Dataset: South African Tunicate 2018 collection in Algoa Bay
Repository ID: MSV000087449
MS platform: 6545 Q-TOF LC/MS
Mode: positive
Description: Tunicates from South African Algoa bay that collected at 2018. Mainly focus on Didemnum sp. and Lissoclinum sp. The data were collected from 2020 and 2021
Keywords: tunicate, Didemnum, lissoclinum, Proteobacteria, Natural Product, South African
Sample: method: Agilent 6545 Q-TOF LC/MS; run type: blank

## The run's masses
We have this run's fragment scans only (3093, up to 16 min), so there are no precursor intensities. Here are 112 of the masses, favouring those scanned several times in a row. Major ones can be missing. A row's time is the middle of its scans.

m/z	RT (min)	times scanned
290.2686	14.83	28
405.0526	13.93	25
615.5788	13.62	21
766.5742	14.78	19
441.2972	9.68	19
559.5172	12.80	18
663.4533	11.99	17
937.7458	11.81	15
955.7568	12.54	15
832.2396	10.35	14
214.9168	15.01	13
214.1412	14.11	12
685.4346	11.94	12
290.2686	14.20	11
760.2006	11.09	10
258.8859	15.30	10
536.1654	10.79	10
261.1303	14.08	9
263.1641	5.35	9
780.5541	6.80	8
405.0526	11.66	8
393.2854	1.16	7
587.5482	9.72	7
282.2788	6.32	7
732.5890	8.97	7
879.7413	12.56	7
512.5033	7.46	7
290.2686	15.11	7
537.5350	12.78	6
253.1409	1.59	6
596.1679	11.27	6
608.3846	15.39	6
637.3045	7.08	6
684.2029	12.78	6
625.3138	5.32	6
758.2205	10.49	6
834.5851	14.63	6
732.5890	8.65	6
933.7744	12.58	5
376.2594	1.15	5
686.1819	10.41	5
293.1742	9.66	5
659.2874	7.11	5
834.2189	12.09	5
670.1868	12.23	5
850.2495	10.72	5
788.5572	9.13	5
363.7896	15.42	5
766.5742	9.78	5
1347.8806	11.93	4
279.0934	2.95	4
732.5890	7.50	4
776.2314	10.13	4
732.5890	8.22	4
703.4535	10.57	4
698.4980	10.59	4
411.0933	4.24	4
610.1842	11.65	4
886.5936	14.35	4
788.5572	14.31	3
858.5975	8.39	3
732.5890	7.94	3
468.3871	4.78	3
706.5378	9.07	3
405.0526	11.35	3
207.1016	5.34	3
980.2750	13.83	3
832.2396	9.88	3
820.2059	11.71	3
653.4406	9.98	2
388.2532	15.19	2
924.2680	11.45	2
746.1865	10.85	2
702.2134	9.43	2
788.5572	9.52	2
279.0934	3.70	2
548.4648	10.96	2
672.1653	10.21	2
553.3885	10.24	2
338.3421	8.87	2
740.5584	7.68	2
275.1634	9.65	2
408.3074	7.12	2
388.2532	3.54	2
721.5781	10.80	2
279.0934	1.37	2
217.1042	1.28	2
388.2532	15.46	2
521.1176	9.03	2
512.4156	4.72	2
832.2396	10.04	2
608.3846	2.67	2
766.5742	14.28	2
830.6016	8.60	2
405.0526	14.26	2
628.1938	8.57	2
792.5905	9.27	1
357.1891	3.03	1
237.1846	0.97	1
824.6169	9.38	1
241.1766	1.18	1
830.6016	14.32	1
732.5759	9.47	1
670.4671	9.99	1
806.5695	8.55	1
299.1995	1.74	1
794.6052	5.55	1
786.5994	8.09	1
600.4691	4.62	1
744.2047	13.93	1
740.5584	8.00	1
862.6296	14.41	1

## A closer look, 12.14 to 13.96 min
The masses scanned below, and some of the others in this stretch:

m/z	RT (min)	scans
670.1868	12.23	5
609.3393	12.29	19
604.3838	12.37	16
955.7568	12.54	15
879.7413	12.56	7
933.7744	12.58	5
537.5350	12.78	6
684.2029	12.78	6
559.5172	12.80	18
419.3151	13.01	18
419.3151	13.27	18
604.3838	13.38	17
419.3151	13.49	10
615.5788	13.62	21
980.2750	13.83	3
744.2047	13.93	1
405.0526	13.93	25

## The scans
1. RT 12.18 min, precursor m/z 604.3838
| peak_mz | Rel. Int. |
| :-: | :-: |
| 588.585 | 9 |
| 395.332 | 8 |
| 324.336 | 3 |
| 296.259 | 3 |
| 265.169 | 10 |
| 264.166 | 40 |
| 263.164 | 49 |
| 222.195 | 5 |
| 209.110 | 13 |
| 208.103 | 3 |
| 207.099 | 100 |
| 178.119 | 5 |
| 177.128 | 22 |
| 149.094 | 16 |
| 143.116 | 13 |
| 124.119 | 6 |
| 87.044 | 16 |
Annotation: The ion is C34H54NO8+. A better scan would help confirm this. Much of the strong signal is not assigned to this ion.

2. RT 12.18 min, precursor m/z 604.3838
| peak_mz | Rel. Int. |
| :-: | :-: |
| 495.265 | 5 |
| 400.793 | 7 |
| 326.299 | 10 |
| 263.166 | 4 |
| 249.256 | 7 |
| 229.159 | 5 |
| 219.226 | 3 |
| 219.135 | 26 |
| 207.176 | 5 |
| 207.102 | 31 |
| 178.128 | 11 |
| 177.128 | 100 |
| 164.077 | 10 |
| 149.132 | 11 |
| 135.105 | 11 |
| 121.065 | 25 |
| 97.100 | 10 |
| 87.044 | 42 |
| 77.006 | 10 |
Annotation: [M+NH4]+ of C34H50O8, probably Cc1cc(CCC(=O)OCCOCCOCCOC(=O)CCc2cc(C)c(O)c(C(C)(C)C)c2)cc(C(C)(C)C)c1O. Likely class: Benzene and substituted derivatives.
Candidates for C34H50O8 [M+NH4]+, with the chance of each: 0.80 Cc1cc(CCC(=O)OCCOCCOCCOC(=O)CCc2cc(C)c(O)c(C(C)(C)C)c2)cc(C(C)(C)C)c1O; 0.20 other
Fragment ions: 87.044 C4H7O2+; 97.100 C7H13+; 121.065 C8H9O+; 149.132 C11H17+; 177.128 C12H17O+ (piece *Cc1cc(C)c(O)c(C(C)(C)C)c1); 207.102 C12H15O3+; 229.159 C16H21O+; 249.256 C18H33+

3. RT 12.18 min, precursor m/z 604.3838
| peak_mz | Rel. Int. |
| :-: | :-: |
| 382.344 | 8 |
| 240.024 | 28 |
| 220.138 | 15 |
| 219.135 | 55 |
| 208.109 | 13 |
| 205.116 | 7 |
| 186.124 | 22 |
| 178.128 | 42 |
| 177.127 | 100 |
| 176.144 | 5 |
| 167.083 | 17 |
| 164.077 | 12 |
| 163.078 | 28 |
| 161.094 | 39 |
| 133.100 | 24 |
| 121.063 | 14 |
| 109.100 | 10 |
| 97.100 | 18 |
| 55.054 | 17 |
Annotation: Ion formula probably C34H54NO8+. A better scan would help confirm this. Much of the strong signal is not assigned to this ion.

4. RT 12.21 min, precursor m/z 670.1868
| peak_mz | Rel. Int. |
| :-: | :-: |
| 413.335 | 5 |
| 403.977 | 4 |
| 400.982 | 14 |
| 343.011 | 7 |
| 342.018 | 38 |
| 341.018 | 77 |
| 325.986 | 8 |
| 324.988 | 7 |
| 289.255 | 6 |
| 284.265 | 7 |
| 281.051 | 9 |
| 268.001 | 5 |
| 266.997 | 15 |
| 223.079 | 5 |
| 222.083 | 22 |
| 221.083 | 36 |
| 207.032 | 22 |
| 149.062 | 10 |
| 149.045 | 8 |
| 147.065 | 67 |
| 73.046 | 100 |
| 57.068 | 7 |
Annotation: Likely siloxane background ion.

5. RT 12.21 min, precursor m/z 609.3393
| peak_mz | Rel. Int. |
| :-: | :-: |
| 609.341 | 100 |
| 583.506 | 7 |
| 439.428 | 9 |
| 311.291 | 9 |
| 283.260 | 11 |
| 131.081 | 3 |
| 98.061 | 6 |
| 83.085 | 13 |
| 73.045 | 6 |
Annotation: Ion formula probably C32H45N6O6+. A better scan would help confirm this.
Fragment ions: 83.085 C6H11+; 131.081 C5H11N2O2+; 283.260 C14H31N6+; 311.291 C16H35N6+; 609.341 precursor

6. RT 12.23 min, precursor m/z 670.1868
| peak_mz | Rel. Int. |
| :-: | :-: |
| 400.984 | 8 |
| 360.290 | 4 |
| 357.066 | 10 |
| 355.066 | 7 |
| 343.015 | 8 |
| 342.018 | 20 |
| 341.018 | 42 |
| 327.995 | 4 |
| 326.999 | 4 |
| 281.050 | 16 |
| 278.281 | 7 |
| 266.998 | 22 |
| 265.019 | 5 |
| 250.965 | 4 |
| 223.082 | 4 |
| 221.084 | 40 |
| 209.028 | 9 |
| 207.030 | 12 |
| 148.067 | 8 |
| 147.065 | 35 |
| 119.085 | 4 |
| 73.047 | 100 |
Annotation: Likely siloxane background ion.

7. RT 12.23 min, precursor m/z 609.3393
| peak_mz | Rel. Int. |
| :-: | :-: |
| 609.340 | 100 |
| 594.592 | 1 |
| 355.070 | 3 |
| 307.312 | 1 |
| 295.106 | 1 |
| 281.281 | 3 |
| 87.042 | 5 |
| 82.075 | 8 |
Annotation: Ion formula probably C32H45N6O6+. A better scan would help confirm this.

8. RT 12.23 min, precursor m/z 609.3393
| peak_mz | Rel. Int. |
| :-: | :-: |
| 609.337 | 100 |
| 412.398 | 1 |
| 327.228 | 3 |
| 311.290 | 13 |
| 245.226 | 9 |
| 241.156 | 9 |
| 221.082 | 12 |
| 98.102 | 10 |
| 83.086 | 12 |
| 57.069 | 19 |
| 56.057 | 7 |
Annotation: Ion formula probably C32H45N6O6+. A better scan would help confirm this.
Fragment ions: 83.086 C6H11+; 221.082 C13H9N4+; 241.156 C15H19N3+•; 245.226 C18H29+; 311.290 C16H35N6+; 609.337 precursor

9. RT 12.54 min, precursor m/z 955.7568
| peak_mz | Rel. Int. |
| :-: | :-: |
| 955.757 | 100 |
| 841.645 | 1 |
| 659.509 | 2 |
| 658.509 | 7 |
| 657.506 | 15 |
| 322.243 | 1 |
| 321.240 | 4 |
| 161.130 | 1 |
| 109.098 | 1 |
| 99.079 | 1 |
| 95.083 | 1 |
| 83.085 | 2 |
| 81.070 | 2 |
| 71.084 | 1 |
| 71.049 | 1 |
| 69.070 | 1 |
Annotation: Ion C57H104NaO9+, likely [M+Na]+ of C57H104O9; structure open. Likely class: Glycerolipids.
Fragment ions: 69.070 C5H9+; 71.049 C4H7O+; 81.070 C6H9+; 83.085 C6H11+; 321.240 C18H34NaO3+; 955.757 precursor

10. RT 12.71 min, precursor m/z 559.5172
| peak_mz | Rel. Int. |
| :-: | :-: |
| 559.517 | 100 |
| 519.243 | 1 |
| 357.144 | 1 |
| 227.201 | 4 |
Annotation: Ion C34H68N2NaO2+, likely [M+Na]+ of C34H68N2O2; structure open. Another ion of the same compound would help confirm this.
Fragment ions: 227.201 C14H27O2+; 559.517 precursor

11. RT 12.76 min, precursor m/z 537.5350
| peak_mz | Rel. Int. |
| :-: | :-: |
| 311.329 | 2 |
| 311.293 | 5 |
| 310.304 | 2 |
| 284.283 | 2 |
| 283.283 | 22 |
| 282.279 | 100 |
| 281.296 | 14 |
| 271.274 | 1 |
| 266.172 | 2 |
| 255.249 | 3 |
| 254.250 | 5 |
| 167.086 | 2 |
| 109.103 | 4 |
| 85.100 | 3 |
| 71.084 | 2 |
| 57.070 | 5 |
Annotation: Appears at about the same time as scan 10, and together they fit one molecule, C34H68N2O2, as [M+Na]+ there and [M+H]+ here. So this ion is probably C34H69N2O2+.
Candidates for C34H68N2O2 [M+H]+, with the chance of each: 0.50 N-[2-(hexadecanoylamino)ethyl]hexadecanamide, CCCCCCCCCCCCCCCC(=O)NCCNC(=O)CCCCCCCCCCCCCCC; 0.50 other
Fragment ions: 57.070 C4H9+; 281.296 C18H37N2+; 282.279 C18H36NO+; 311.293 C20H39O2+

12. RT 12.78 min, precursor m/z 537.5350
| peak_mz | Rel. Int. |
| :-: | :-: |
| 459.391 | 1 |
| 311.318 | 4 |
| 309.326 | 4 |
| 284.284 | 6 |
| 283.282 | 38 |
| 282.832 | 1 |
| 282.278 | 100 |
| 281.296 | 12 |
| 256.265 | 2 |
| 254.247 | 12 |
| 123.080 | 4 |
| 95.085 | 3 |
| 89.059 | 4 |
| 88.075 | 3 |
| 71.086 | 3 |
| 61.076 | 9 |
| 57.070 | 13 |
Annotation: Elutes with scan 10, and the two masses fit one molecule, C34H68N2O2, as [M+Na]+ there and [M+H]+ here. The ion is then C34H69N2O2+.
Candidates for C34H68N2O2 [M+H]+, with the chance of each: 0.50 N-[2-(hexadecanoylamino)ethyl]hexadecanamide, CCCCCCCCCCCCCCCC(=O)NCCNC(=O)CCCCCCCCCCCCCCC; 0.50 other
Fragment ions: 57.070 C4H9+; 61.076 C2H9N2+; 254.247 C16H32NO+; 281.296 C18H37N2+; 282.278 C18H36NO+; 309.326 C20H41N2+

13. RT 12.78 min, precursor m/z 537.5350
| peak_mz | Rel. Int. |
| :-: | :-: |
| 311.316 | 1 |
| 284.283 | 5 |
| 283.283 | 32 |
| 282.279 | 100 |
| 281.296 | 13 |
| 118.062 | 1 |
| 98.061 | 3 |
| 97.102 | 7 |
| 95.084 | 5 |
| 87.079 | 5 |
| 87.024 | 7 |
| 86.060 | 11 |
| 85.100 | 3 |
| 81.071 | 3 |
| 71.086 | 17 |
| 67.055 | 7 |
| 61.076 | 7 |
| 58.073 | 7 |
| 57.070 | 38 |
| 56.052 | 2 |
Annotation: Comes out with scan 10, and the two masses fit one molecule, C34H68N2O2, as [M+Na]+ there and [M+H]+ here. That would make the ion C34H69N2O2+.
Fragment ions: 57.070 C4H9+; 61.076 C2H9N2+; 71.086 C5H11+; 86.060 C4H8NO+; 87.079 C5H11O+; 97.102 C7H13+; 281.296 C18H37N2+; 282.279 C18H36NO+

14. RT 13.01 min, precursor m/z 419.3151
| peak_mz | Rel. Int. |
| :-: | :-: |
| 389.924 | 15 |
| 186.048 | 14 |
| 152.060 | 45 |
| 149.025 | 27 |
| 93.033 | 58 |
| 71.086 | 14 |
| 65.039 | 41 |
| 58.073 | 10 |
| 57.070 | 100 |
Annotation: Ion C26H43O4+, likely [M+H]+ of C26H42O4; structure open. Likely class: Benzene and substituted derivatives.
Candidates for C26H42O4 [M+H]+, with the chance of each: 0.28 Diisononyl phthalate, CC(C)CCCCCCOC(=O)c1ccccc1C(=O)OCCCCCCC(C)C; 0.13 Octyl decyl phthalate, CCCCCCCCCCOC(=O)c1ccccc1C(=O)OCCCCCCCC; 0.08 Bis(3,5,5-trimethylhexyl) phthalate, CC(CCOC(=O)c1ccccc1C(=O)OCCC(C)CC(C)(C)C)CC(C)(C)C; 0.06 Dinonyl phthalate, CCCCCCCCCOC(=O)c1ccccc1C(=O)OCCCCCCCCC; 0.06 CC(C)CCCCCCCOC(=O)c1ccccc1C(=O)OCCCCCC(C)C; 0.39 other
Fragment ions: 57.070 C4H9+; 65.039 C5H5+; 71.086 C5H11+; 93.033 C6H5O+

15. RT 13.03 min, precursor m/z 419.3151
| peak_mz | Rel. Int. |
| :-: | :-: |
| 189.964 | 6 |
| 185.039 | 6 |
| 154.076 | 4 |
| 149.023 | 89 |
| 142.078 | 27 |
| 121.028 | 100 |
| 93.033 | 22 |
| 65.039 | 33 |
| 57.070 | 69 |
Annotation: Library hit: Diisononyl phthalate; C26H42O4; [M+H]+; CC(C)CCCCCCOC(=O)c1ccccc1C(=O)OCCCCCCC(C)C. Stereochemistry is not determined. (Benzene and substituted derivatives).
Fragment ions: 57.070 C4H9+; 65.039 C5H5+; 93.033 C6H5O+; 121.028 C7H5O2+; 149.023 C8H5O3+

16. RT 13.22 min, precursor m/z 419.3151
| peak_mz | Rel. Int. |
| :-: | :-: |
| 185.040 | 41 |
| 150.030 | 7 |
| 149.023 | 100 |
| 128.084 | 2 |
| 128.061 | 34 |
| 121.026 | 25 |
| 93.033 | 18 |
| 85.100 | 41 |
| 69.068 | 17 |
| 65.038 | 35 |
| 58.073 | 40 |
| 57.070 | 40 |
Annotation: Ion C26H43O4+, likely [M+H]+ of C26H42O4; structure open. Likely class: Benzene and substituted derivatives.
Fragment ions: 57.070 C4H9+; 65.038 C5H5+; 85.100 C6H13+; 93.033 C6H5O+; 149.023 C8H5O3+

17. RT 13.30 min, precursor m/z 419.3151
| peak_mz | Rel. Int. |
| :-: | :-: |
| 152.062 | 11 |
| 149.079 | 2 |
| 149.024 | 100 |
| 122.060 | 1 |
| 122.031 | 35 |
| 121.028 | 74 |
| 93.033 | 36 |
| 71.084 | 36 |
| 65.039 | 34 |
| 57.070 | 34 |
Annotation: Putatively Diisononyl phthalate (C26H42O4, [M+H]+): CC(C)CCCCCCOC(=O)c1ccccc1C(=O)OCCCCCCC(C)C A positional isomer or stereoisomer could give the same spectrum. (Benzenoids > Benzene and substituted derivatives).
Fragment ions: 57.070 C4H9+; 65.039 C5H5+; 93.033 C6H5O+; 121.028 C7H5O2+; 149.024 C8H5O3+

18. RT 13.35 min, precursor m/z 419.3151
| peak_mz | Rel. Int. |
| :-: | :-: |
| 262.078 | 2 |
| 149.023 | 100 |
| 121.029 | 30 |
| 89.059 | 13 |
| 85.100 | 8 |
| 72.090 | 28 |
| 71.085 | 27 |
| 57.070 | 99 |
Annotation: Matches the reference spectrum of Diisononyl phthalate. Formula C26H42O4, ion [M+H]+, structure CC(C)CCCCCCOC(=O)c1ccccc1C(=O)OCCCCCCC(C)C. No standard was run, so an isomer is possible. Compound class: Benzenoids / Benzene and substituted derivatives.
Fragment ions: 57.070 C4H9+; 71.085 C5H11+; 121.029 C7H5O2+; 149.023 C8H5O3+

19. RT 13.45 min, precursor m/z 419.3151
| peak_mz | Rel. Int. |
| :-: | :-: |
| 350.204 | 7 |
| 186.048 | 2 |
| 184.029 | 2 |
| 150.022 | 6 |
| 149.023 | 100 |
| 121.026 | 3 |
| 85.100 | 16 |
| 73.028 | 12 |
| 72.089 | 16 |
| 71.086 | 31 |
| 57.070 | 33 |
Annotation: Neutral formula C26H42O4 ([M+H]+); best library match Diisononyl phthalate, SMILES CC(C)CCCCCCOC(=O)c1ccccc1C(=O)OCCCCCCC(C)C. A positional isomer or stereoisomer could give the same spectrum. Belongs to Benzene and substituted derivatives.
Fragment ions: 57.070 C4H9+; 71.086 C5H11+; 149.023 C8H5O3+

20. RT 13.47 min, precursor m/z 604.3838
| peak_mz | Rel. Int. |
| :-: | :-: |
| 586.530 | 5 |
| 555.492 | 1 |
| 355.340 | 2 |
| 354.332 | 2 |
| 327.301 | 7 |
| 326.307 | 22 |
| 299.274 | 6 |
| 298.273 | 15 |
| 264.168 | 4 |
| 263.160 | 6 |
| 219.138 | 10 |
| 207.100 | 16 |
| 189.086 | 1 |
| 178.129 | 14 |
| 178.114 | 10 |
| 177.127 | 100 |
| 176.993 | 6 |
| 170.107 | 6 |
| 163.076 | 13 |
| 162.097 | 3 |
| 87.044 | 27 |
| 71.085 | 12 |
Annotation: The ion is C34H54NO8+. Likely class: Benzene and substituted derivatives.
Fragment ions: 71.085 C5H11+; 87.044 C4H7O2+; 163.076 C10H11O2+; 177.127 C12H17O+; 207.100 C12H15O3+; 219.138 C14H19O2+; 298.273 C18H36NO2+; 326.307 C20H40NO2+

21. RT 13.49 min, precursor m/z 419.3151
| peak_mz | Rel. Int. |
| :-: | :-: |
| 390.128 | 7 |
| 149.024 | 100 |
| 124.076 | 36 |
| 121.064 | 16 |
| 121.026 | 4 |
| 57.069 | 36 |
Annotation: The ion is C26H43O4+. Likely class: Benzene and substituted derivatives.
Candidates for C26H42O4 [M+H]+, with the chance of each: 0.29 Diisononyl phthalate, CC(C)CCCCCCOC(=O)c1ccccc1C(=O)OCCCCCCC(C)C; 0.06 Dinonyl phthalate, CCCCCCCCCOC(=O)c1ccccc1C(=O)OCCCCCCCCC; 0.05 Octyl decyl phthalate, CCCCCCCCCCOC(=O)c1ccccc1C(=O)OCCCCCCCC; 0.60 other
Fragment ions: 57.069 C4H9+; 121.064 C8H9O+; 149.024 C8H5O3+

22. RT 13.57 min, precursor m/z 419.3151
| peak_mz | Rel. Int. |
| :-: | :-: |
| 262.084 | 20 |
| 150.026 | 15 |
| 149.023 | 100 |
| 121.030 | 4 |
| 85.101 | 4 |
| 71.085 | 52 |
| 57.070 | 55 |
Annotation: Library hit: Diisononyl phthalate; C26H42O4; [M+H]+; CC(C)CCCCCCOC(=O)c1ccccc1C(=O)OCCCCCCC(C)C. The isomer Maxacalcitol (C=C1C(=CC=C2CCCC3(C)C2CCC3C(C)OCCC(C)(C)O)CC(O)CC1O) fits about as well. Belongs to Benzenoids / Benzene and substituted derivatives.
Fragment ions: 57.070 C4H9+; 71.085 C5H11+; 85.101 C6H13+; 149.023 C8H5O3+

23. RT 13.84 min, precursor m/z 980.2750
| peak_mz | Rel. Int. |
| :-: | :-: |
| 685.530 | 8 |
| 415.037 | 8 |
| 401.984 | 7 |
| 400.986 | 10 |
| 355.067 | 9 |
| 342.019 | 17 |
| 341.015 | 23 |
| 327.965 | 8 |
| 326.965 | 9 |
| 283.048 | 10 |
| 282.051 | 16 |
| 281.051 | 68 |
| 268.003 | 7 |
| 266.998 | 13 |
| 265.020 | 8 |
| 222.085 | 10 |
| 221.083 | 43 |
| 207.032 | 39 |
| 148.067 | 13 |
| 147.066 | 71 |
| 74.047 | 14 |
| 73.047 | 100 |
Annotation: Likely siloxane background ion.

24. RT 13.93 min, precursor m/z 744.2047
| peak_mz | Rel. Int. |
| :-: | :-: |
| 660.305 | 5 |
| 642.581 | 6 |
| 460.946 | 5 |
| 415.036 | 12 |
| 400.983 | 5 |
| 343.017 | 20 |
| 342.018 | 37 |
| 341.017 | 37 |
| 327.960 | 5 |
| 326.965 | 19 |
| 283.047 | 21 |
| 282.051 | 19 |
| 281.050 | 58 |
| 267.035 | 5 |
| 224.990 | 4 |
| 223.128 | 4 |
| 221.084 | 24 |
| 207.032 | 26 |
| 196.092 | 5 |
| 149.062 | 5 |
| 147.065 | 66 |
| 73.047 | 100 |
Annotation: Likely siloxane background ion.

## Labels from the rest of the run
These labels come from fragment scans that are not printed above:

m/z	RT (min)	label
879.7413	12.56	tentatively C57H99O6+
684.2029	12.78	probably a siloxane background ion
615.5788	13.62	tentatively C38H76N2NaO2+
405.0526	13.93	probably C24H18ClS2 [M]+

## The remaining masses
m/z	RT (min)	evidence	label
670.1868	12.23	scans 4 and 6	probably a siloxane background ion
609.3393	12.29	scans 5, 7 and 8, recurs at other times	tentatively C32H45N6O6+ (perhaps background, or a peak's tail)
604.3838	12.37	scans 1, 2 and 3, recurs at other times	likely Cc1cc(CCC(=O)OCCOCCOCCOC(=O)CCc2cc(C)c(O)c(C(C)(C)C)c2)cc(C(C)(C)C)c1O, C34H50O8 [M+NH4]+, usually a lab contaminant (perhaps background, or a peak's tail)
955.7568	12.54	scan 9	probably C57H104O9 [M+Na]+
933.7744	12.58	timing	probably [M+H]+ of the molecule that gives 955.7568 (C57H104O9)
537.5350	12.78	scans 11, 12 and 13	probably C34H68N2O2 [M+H]+
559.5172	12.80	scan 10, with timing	probably [M+Na]+ of the molecule that gives 537.5350 (C34H68N2O2)
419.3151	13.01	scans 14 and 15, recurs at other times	putatively Diisononyl phthalate or an isomer, C26H42O4 [M+H]+, usually a lab contaminant (perhaps background, or a peak's tail)
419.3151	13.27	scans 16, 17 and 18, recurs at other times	putatively Diisononyl phthalate or an isomer, C26H42O4 [M+H]+, usually a lab contaminant (perhaps background, or a peak's tail)
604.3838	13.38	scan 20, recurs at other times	C34H54NO8+ (perhaps background, or a peak's tail)
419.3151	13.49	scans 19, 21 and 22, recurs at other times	putatively Diisononyl phthalate or an isomer, C26H42O4 [M+H]+, usually a lab contaminant (perhaps background, or a peak's tail)
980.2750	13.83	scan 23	probably a siloxane background ion
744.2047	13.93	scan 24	probably a siloxane background ion

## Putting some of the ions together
- At 12.54 min, 2 masses probably come from one molecule, C57H104O9: 955.7568 [M+Na]+ and 933.7744 [M+H]+.
- At 12.78 min, 2 masses probably come from one molecule, C34H68N2O2: 537.5350 [M+H]+ and 559.5172 [M+Na]+.